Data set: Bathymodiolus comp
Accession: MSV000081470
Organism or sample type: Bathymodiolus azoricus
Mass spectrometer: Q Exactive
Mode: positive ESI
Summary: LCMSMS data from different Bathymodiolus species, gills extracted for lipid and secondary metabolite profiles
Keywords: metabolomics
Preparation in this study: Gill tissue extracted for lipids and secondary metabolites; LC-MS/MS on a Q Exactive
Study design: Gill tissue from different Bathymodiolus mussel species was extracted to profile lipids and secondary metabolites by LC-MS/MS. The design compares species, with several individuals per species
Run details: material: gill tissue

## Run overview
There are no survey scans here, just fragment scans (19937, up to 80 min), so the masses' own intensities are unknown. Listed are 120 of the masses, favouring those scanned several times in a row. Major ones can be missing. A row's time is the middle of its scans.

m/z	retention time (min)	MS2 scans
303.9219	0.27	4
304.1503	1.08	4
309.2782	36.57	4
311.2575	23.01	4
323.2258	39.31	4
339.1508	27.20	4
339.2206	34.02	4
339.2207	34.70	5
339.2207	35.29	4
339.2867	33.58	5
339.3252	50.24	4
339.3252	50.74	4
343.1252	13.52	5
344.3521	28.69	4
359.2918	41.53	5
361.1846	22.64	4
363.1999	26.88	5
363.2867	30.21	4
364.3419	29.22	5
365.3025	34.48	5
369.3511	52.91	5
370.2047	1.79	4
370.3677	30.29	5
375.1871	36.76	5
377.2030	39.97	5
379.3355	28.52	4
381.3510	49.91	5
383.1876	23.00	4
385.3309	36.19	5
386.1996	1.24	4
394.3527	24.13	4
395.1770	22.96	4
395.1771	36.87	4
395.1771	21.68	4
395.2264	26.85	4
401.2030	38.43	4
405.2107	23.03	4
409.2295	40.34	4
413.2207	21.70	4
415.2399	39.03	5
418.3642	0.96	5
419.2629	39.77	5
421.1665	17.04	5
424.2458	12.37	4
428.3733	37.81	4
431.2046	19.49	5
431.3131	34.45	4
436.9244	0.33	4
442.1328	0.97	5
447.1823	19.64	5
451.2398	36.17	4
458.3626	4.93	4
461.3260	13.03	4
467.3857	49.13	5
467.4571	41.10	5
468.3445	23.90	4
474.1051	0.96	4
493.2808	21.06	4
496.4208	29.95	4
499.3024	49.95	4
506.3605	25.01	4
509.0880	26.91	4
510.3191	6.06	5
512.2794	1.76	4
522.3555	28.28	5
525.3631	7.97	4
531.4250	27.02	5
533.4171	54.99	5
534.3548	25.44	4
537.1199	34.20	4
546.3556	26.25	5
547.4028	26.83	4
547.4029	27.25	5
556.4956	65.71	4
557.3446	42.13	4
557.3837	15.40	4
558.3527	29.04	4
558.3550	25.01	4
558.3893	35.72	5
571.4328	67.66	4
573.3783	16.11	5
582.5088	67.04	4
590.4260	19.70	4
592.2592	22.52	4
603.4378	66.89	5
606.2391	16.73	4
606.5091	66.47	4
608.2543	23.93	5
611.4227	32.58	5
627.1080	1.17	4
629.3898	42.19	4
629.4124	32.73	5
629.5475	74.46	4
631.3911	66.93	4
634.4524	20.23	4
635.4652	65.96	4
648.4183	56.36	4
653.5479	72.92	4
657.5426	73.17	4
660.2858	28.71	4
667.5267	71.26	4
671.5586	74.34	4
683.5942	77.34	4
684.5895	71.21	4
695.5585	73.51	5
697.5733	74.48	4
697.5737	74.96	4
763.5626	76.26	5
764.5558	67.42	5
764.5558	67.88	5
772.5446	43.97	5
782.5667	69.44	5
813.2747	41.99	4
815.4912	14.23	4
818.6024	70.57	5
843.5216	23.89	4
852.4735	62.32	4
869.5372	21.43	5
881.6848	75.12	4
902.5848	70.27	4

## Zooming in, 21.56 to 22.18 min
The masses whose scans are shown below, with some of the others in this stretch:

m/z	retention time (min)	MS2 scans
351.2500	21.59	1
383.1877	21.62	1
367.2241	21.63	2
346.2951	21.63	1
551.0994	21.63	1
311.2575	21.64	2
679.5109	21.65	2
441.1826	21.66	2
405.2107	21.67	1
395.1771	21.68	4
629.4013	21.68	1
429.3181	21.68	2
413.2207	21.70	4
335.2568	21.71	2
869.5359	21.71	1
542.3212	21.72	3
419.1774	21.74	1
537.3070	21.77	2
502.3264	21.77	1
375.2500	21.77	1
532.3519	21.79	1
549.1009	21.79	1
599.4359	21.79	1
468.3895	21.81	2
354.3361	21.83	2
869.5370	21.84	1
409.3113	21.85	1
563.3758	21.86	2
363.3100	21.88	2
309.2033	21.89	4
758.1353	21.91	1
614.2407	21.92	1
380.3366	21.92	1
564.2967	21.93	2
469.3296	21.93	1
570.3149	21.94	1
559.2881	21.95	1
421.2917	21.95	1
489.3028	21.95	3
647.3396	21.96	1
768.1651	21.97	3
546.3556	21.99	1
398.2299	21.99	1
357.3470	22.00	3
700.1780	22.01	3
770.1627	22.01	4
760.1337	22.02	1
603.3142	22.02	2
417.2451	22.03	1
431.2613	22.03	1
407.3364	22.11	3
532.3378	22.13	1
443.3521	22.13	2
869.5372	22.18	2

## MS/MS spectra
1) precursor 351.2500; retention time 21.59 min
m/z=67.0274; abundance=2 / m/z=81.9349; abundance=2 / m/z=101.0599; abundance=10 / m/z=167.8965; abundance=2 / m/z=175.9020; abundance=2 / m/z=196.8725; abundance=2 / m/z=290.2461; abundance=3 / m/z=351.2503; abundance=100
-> Probably MG 16:1, C19H36O4, as [M+Na]+. Another ion of the same compound would help confirm this.
Peaks: 351.2503 C19H36NaO4+ precursor | 101.0599 C5H9O2+

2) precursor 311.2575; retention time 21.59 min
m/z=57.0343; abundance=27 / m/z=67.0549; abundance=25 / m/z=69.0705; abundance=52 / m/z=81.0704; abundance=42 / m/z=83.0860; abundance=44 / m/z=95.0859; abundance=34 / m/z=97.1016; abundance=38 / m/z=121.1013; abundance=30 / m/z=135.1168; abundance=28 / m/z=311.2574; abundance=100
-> Composition C19H35O3+; not identified further. Class: Glycerolipids. Possibly formed in the source.
Peaks: 311.2574 C19H35O3+ precursor | 135.1168 C10H15+ | 121.1013 C9H13+ | 97.1016 C7H13+ | 95.0859 C7H11+ | 83.0860 C6H11+ | 81.0704 C6H9+ | 69.0705 C5H9+ | 67.0549 C5H7+ | 57.0343 C3H5O+

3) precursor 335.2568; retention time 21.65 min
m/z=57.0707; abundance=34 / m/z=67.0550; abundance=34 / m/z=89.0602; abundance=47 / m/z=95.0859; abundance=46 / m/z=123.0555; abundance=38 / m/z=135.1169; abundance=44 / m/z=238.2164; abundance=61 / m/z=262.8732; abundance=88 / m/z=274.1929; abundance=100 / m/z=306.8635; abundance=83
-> Composition C21H35O3+; not identified further. Possibly formed in the source.
Peaks: 274.1929 C18H26O2+• | 135.1169 C10H15+ | 95.0859 C7H11+ | 67.0550 C5H7+ | 57.0707 C4H9+

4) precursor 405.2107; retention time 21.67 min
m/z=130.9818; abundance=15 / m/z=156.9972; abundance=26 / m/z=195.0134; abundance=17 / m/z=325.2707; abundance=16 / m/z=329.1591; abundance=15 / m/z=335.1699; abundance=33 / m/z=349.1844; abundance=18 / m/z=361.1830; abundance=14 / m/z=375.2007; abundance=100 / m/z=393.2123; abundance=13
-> Mass differences fit CH2O to 375.2007.

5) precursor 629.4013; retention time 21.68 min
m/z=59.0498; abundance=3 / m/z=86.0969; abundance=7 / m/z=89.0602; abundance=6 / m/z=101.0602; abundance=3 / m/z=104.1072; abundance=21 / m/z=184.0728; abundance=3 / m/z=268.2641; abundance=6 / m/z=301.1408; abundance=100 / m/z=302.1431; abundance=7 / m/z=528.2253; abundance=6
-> By mass alone: 104.1072 C5H14NO+, 89.0602 C4H9O2+, 86.0969 C5H12N+. Tentative formulas, best first: C32H57N2O10+, score 0.11.

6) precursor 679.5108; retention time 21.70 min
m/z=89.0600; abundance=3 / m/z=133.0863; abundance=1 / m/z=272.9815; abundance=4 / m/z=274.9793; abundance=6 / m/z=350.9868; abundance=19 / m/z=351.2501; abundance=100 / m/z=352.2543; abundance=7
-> Appears at about the same time as scan 1, and the two masses fit one molecule, C19H36O4, as [M+Na]+ there and [2M+Na]+ here. The ion is then C38H72NaO8+.

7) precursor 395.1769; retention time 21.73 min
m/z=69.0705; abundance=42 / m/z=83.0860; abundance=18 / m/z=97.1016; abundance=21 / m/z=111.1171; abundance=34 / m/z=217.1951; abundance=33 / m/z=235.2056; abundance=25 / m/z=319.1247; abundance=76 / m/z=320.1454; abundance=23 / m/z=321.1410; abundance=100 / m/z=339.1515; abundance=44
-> Mass differences fit C2H5NO2 to 320.1454. By mass alone: 111.1171 C8H15+, 97.1016 C7H13+, 83.0860 C6H11+, 69.0705 C5H9+.

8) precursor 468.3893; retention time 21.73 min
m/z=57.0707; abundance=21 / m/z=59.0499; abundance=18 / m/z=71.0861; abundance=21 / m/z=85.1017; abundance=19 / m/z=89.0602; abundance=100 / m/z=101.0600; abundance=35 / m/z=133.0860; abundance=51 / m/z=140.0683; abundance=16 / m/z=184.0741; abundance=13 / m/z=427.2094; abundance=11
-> Tentatively Hexaethylene glycol monododecyl ether, CCCCCCCCCCCCOCCOCCOCCOCCOCCOCCO or a related isomer (C24H50O7, [M+NH4]+). Class: Organooxygen compounds.
Peaks: 101.0600 C5H9O2+ | 85.1017 C6H13+ | 71.0861 C5H11+ | 59.0499 C3H7O+ | 57.0707 C4H9+

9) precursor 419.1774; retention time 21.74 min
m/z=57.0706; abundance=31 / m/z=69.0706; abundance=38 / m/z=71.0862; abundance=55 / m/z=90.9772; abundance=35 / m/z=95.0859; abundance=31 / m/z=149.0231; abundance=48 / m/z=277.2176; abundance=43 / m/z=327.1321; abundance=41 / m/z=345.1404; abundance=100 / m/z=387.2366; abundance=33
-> By mass alone: 95.0859 C7H11+, 71.0862 C5H11+, 69.0706 C5H9+, 57.0706 C4H9+.

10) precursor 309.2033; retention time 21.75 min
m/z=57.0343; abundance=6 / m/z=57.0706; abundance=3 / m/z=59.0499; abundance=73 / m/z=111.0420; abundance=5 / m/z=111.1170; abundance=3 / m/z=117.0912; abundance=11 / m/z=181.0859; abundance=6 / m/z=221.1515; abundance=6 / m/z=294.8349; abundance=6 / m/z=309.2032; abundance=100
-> [M+Na]+ of C16H30O4; best candidate, uncertain: 2,2,4-Trimethyl-1,3-pentadienol diisobutyrate, CC(C)C(=O)OCC(C)(C)C(OC(=O)C(C)C)C(C)C.
Peaks: 309.2032 C16H30NaO4+ precursor | 221.1515 C12H22NaO2+ | 117.0912 C6H13O2+ | 111.1170 C8H15+ | 111.0420 C4H8NaO2+ | 59.0499 C3H7O+ | 57.0343 C3H5O+
Structure candidates for C16H30O4 [M+Na]+, most likely first: 2,2,4-Trimethyl-1,3-pentadienol diisobutyrate, CC(C)C(=O)OCC(C)(C)C(OC(=O)C(C)C)C(C)C, p=0.52 | none of these, p=0.48

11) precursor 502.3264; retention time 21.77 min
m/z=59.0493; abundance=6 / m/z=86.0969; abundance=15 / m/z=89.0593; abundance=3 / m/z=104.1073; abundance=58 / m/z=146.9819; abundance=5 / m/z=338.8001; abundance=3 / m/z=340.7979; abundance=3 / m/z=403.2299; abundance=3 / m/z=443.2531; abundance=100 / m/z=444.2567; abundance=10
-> Likely formula C24H50NO6P ([M+Na]+, ion C24H50NNaO6P+). Class: Glycerophospholipids.
Peaks: 443.2531 C21H41NaO6P+ | 146.9819 C2H5NaO4P+ | 104.1073 C5H14NO+ | 86.0969 C5H12N+ | 59.0493 C3H7O+

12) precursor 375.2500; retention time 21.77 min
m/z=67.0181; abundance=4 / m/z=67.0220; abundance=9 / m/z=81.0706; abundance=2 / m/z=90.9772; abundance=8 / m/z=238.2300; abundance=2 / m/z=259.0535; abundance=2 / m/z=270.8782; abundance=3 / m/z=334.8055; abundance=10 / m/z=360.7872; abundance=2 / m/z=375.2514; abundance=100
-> Best ion formula, uncertain: C21H36NaO4+. A better scan would help confirm this.

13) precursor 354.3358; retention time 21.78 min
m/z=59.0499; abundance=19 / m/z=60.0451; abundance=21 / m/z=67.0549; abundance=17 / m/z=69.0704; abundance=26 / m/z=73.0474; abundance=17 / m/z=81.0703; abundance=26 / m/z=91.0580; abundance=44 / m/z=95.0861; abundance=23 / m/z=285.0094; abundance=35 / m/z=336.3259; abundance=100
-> Tentatively the lipid SPB 22:2;O2 (C22H43NO2, [M+H]+).
Peaks: 336.3259 C22H42NO+ | 95.0861 C7H11+ | 81.0703 C6H9+ | 69.0704 C5H9+ | 67.0549 C5H7+ | 60.0451 C2H6NO+ | 59.0499 C3H7O+

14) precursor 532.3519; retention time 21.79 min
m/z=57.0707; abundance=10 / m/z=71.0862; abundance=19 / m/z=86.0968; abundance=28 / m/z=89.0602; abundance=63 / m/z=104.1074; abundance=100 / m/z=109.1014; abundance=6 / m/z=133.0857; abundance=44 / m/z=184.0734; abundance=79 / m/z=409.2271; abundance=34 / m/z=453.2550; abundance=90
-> By mass alone: 109.1014 C8H13+, 104.1074 C5H14NO+, 89.0602 C4H9O2+, 86.0968 C5H12N+, 71.0862 C5H11+.

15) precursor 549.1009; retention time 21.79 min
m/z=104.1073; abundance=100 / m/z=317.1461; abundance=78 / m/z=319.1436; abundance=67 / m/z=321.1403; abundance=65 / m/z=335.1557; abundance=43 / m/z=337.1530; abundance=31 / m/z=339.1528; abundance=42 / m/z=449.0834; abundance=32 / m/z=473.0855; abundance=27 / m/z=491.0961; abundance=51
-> By mass alone: 104.1073 C5H14NO+.

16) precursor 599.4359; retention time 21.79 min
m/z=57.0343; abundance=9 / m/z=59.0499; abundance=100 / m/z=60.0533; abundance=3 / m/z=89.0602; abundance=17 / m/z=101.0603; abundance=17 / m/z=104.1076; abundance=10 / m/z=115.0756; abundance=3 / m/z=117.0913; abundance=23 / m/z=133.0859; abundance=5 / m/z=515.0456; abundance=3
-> Tentatively CC(O)COC(C)COC(C)COC(C)COC(C)COCC(C)OCC(C)OCC(C)OCC(C)OCC(C)O or a related isomer (C30H62O11, [M+H]+). Class: Organooxygen compounds.
Peaks: 133.0859 C6H13O3+ | 117.0913 C6H13O2+ | 101.0603 C5H9O2+ | 89.0602 C4H9O2+ | 59.0499 C3H7O+ | 57.0343 C3H5O+

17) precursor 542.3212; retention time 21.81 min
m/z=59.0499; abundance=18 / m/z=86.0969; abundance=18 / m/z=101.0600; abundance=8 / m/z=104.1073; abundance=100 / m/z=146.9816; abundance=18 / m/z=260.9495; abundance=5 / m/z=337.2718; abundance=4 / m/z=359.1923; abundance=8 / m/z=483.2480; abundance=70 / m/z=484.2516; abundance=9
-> Likely formula C26H50NO7P ([M+Na]+, ion C26H50NNaO7P+). Class: Glycerophospholipids.
Peaks: 483.2480 C23H41NaO7P+ | 337.2718 C19H38NaO3+ | 146.9816 C2H5NaO4P+ | 104.1073 C5H14NO+ | 101.0600 C5H9O2+ | 86.0969 C5H12N+ | 59.0499 C3H7O+

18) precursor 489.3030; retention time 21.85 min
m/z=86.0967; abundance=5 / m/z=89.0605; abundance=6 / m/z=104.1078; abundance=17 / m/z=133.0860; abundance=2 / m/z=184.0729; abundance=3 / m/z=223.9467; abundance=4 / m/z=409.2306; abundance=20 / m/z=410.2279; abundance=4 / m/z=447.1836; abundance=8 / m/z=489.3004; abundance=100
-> By mass alone: 133.0860 C6H13O3+, 104.1078 C5H14NO+, 89.0605 C4H9O2+, 86.0967 C5H12N+.

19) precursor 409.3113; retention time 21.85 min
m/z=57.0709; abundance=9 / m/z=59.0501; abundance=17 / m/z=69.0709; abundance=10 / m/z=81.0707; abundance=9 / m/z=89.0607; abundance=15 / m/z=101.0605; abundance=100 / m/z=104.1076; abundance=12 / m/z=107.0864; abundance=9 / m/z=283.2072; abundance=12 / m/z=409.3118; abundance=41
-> Best ion formula, uncertain: C28H41O2+.
Peaks: 409.3118 C28H41O2+ precursor | 283.2072 C20H27O+ | 107.0864 C8H11+ | 101.0605 C5H9O2+ | 81.0707 C6H9+ | 69.0709 C5H9+ | 59.0501 C3H7O+ | 57.0709 C4H9+

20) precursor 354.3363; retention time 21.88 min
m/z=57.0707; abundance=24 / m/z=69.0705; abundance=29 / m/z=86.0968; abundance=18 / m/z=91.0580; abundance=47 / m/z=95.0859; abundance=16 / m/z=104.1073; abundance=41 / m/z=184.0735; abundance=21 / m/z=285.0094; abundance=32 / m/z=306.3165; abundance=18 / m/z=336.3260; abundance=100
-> Likely formula C22H43NO2 ([M+H]+, ion C22H44NO2+).
Peaks: 336.3260 C22H42NO+ | 306.3165 C21H40N+ | 104.1073 C5H14NO+ | 95.0859 C7H11+ | 86.0968 C5H12N+ | 69.0705 C5H9+ | 57.0707 C4H9+

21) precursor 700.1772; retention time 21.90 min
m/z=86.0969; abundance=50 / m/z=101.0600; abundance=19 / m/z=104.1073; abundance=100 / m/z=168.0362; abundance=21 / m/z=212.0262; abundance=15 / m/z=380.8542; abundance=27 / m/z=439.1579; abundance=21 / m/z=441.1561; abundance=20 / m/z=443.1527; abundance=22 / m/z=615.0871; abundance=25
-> By mass alone: 104.1073 C5H14NO+, 101.0600 C5H9O2+, 86.0969 C5H12N+.

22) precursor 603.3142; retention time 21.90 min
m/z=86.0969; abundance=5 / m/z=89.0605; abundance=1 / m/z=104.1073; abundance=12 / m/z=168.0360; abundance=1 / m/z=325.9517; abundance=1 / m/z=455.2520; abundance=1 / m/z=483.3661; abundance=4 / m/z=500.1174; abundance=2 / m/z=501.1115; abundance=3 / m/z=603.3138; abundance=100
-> By mass alone: 104.1073 C5H14NO+, 89.0605 C4H9O2+, 86.0969 C5H12N+.

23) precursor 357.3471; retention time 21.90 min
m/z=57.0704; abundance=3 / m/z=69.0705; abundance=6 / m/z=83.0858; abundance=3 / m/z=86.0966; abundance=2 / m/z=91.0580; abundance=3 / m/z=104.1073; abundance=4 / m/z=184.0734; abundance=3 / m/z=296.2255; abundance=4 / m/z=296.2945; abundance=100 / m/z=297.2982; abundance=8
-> Best ion formula, uncertain: C21H45N2O2+.
Peaks: 296.2945 C19H38NO+ | 104.1073 C5H14NO+ | 69.0705 C5H9+
Structure candidates for C21H44N2O2 [M+H]+, most likely first: 3-(hexadecanoylamino)-N,N-dimethylpropan-1-amine oxide, CCCCCCCCCCCCCCCC(=O)NCCC[N+](C)(C)[O-], p=0.25 | none of these, p=0.75

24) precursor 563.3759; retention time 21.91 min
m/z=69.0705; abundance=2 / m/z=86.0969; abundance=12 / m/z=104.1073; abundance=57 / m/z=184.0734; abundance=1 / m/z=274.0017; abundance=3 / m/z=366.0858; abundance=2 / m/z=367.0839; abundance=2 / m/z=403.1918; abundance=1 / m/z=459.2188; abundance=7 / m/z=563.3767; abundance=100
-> By mass alone: 104.1073 C5H14NO+, 86.0969 C5H12N+.

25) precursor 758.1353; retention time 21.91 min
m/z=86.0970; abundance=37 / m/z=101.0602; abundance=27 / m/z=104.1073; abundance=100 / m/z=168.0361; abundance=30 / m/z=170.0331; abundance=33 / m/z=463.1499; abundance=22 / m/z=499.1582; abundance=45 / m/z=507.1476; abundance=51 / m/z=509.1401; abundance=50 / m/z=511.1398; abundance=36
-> By mass alone: 104.1073 C5H14NO+, 101.0602 C5H9O2+, 86.0970 C5H12N+.

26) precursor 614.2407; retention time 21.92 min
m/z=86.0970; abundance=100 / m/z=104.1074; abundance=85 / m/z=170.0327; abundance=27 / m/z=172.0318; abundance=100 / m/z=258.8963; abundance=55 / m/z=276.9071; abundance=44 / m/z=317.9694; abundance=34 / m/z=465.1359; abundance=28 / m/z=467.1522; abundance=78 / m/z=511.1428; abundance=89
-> By mass alone: 104.1074 C5H14NO+, 86.0970 C5H12N+.

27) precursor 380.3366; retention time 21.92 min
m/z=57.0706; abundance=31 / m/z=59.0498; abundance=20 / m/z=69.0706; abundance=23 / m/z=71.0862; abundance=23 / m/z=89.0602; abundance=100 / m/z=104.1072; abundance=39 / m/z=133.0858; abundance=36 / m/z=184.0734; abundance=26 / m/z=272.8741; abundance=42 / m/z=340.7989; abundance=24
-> Best ion formula, uncertain: C20H46NO5+.
Peaks: 71.0862 C5H11+ | 69.0706 C5H9+ | 59.0498 C3H7O+ | 57.0706 C4H9+

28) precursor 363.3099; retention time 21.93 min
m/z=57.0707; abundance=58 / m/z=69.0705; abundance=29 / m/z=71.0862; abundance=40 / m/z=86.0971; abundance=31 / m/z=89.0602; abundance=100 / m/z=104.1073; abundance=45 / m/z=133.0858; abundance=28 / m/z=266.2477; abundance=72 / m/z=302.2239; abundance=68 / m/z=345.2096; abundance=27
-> By mass alone: 104.1073 C5H14NO+, 89.0602 C4H9O2+, 86.0971 C5H12N+, 71.0862 C5H11+, 69.0705 C5H9+.

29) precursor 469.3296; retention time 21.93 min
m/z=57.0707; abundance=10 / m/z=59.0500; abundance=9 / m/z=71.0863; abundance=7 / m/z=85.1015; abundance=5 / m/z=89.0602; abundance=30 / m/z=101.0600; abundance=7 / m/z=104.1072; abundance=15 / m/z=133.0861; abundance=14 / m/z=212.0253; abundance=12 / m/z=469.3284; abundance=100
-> By mass alone: 133.0861 C6H13O3+, 104.1072 C5H14NO+, 101.0600 C5H9O2+, 89.0602 C4H9O2+, 85.1015 C6H13+, 71.0863 C5H11+. Tentative formulas, best first: C22H49N2O6S+, score 0.32.

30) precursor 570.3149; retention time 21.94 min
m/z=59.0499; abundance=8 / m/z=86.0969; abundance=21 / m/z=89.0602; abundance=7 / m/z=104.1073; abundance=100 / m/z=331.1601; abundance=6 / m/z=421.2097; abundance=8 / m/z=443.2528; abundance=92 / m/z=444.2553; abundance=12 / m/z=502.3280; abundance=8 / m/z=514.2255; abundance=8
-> By mass alone: 104.1073 C5H14NO+, 89.0602 C4H9O2+, 86.0969 C5H12N+, 59.0499 C3H7O+.

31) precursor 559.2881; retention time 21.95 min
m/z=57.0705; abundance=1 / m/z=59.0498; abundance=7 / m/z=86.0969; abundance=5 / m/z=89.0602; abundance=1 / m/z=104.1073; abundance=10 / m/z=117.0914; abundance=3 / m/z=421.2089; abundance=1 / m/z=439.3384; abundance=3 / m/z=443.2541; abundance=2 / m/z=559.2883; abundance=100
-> By mass alone: 117.0914 C6H13O2+, 104.1073 C5H14NO+, 89.0602 C4H9O2+, 86.0969 C5H12N+, 59.0498 C3H7O+, 57.0705 C4H9+.

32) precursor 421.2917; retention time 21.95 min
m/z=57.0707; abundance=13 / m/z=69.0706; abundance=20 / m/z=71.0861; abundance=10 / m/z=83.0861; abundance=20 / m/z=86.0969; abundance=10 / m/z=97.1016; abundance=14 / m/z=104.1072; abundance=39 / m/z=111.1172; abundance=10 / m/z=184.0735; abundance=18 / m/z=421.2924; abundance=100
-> By mass alone: 111.1172 C8H15+, 104.1072 C5H14NO+, 97.1016 C7H13+, 86.0969 C5H12N+, 83.0861 C6H11+, 71.0861 C5H11+, 69.0706 C5H9+.

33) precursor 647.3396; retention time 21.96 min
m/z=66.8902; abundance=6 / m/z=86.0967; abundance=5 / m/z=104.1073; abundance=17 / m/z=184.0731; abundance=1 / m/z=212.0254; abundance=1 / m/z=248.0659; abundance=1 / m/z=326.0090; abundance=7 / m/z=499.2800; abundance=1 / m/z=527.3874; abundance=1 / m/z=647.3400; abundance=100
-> By mass alone: 104.1073 C5H14NO+, 86.0967 C5H12N+.

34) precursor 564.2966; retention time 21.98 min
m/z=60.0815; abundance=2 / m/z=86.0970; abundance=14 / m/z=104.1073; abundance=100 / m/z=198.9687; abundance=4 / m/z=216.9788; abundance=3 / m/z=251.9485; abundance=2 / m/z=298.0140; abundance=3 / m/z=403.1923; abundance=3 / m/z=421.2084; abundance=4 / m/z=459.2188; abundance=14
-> By mass alone: 104.1073 C5H14NO+, 86.0970 C5H12N+.

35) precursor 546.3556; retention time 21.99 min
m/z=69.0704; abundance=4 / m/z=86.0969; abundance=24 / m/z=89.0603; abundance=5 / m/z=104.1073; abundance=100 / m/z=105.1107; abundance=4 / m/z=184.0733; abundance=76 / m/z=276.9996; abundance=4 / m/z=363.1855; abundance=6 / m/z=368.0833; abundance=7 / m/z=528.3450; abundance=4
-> lysophosphatidylcholine; LPC 20:3; C28H52NO7P; [M+H]+. The chain is known only by its carbons and double bonds.
Peaks: 184.0733 C5H15NO4P+ | 104.1073 C5H14NO+ | 86.0969 C5H12N+ | 69.0704 C5H9+

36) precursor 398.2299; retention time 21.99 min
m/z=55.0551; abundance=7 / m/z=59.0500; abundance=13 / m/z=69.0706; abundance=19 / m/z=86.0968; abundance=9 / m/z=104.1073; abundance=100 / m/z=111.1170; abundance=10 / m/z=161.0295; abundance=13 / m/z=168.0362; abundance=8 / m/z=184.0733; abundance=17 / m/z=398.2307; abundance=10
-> Probably LPC 9:0, C17H36NO7P, as [M+H]+.
Peaks: 398.2307 C17H37NO7P+ precursor | 184.0733 C5H15NO4P+ | 111.1170 C8H15+ | 104.1073 C5H14NO+ | 86.0968 C5H12N+ | 69.0706 C5H9+ | 59.0500 C3H7O+ | 55.0551 C4H7+

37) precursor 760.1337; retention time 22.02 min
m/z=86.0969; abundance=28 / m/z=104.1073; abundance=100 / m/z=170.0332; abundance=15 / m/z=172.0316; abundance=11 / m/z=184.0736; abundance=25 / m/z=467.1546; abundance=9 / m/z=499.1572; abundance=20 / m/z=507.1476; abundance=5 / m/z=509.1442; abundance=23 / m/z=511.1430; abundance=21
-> By mass alone: 104.1073 C5H14NO+, 86.0969 C5H12N+.

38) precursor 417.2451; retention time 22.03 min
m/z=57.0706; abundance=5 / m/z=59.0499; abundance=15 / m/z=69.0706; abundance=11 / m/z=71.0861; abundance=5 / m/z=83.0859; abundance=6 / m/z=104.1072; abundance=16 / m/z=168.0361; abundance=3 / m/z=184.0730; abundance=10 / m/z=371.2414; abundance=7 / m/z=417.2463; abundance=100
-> Mass differences fit CH2O2 to 371.2414. By mass alone: 104.1072 C5H14NO+, 83.0859 C6H11+, 71.0861 C5H11+, 69.0706 C5H9+, 59.0499 C3H7O+, 57.0706 C4H9+.

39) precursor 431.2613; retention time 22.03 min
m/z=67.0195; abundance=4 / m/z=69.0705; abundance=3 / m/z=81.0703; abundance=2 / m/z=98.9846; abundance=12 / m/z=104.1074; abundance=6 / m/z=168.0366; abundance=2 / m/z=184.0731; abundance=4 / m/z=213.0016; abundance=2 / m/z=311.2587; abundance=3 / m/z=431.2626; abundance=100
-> By mass alone: 104.1074 C5H14NO+, 81.0703 C6H9+, 69.0705 C5H9+.

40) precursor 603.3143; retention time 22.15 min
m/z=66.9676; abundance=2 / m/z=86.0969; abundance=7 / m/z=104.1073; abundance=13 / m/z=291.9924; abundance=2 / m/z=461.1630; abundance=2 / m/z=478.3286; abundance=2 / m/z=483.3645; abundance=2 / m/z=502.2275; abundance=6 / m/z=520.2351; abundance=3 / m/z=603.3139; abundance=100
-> By mass alone: 104.1073 C5H14NO+, 86.0969 C5H12N+.

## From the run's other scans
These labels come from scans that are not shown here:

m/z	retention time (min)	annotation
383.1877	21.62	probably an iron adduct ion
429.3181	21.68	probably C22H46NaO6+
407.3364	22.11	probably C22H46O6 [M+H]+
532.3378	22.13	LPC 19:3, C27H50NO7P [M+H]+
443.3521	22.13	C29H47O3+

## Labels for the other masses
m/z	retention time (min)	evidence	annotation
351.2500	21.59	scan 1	likely MG 16:1, C19H36O4 [M+Na]+
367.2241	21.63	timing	probably [M+K]+ of the molecule that gives 351.2500 (likely MG 16:1)
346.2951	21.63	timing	probably [M+NH4]+ of the molecule that gives 351.2500 (likely MG 16:1)
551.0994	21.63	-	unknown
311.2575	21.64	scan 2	C19H35O3+
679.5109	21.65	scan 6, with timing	probably [2M+Na]+ of the molecule that gives 351.2500 (likely MG 16:1)
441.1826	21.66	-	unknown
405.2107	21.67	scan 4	unknown
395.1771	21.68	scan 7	unknown
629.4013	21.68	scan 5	unknown
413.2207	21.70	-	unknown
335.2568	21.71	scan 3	probably C21H35O3+
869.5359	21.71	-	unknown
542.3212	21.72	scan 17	probably C26H50NO7P [M+Na]+
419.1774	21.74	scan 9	unknown
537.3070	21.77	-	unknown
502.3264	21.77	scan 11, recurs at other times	probably C24H50NO6P [M+Na]+ (perhaps background, or a peak's tail)
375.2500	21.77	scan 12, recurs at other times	tentatively C21H36NaO4+ (perhaps background, or a peak's tail)
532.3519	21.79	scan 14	unknown
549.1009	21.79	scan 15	unknown
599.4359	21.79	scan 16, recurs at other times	tentatively CC(O)COC(C)COC(C)COC(C)COC(C)COCC(C)OCC(C)OCC(C)OCC(C)OCC(C)O or an isomer, C30H62O11 [M+H]+, usually a lab contaminant (perhaps background, or a peak's tail)
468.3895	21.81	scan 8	tentatively Hexaethylene glycol monododecyl ether or an isomer, C24H50O7 [M+NH4]+, usually a lab contaminant
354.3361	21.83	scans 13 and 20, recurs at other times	tentatively SPB 22:2;O2, C22H43NO2 [M+H]+ (perhaps background, or a peak's tail)
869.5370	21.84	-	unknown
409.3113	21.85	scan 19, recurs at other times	tentatively C28H41O2+ (perhaps background, or a peak's tail)
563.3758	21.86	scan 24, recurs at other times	unknown (perhaps background, or a peak's tail)
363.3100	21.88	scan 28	unknown
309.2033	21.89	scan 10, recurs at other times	tentatively 2,2,4-Trimethyl-1,3-pentadienol diisobutyrate, C16H30O4 [M+Na]+, usually a lab contaminant (perhaps background, or a peak's tail)
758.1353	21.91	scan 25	unknown
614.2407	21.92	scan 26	unknown
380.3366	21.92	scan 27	tentatively C20H46NO5+
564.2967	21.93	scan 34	unknown
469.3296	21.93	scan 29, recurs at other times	unknown (perhaps background, or a peak's tail)
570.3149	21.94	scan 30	unknown
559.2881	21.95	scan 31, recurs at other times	unknown (perhaps background, or a peak's tail)
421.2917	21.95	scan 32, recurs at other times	unknown (perhaps background, or a peak's tail)
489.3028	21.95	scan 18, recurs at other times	unknown (perhaps background, or a peak's tail)
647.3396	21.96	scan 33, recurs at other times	unknown (perhaps background, or a peak's tail)
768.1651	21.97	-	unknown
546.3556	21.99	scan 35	LPC 20:3, C28H52NO7P [M+H]+
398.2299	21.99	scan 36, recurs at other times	likely LPC 9:0, C17H36NO7P [M+H]+, often an added standard (perhaps background, or a peak's tail)
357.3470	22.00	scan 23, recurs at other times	tentatively C21H45N2O2+ (perhaps background, or a peak's tail)
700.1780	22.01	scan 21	unknown
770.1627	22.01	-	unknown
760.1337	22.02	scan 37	unknown
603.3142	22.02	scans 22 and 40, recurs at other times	unknown (perhaps background, or a peak's tail)
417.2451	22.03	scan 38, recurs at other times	unknown (perhaps background, or a peak's tail)
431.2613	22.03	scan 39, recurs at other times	unknown (perhaps background, or a peak's tail)
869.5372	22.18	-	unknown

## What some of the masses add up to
- At 21.59 min, 4 masses probably come from one molecule, likely MG 16:1 (C19H36O4): 351.2500 [M+Na]+, 346.2951 [M+NH4]+, 367.2241 [M+K]+ and 679.5109 [2M+Na]+.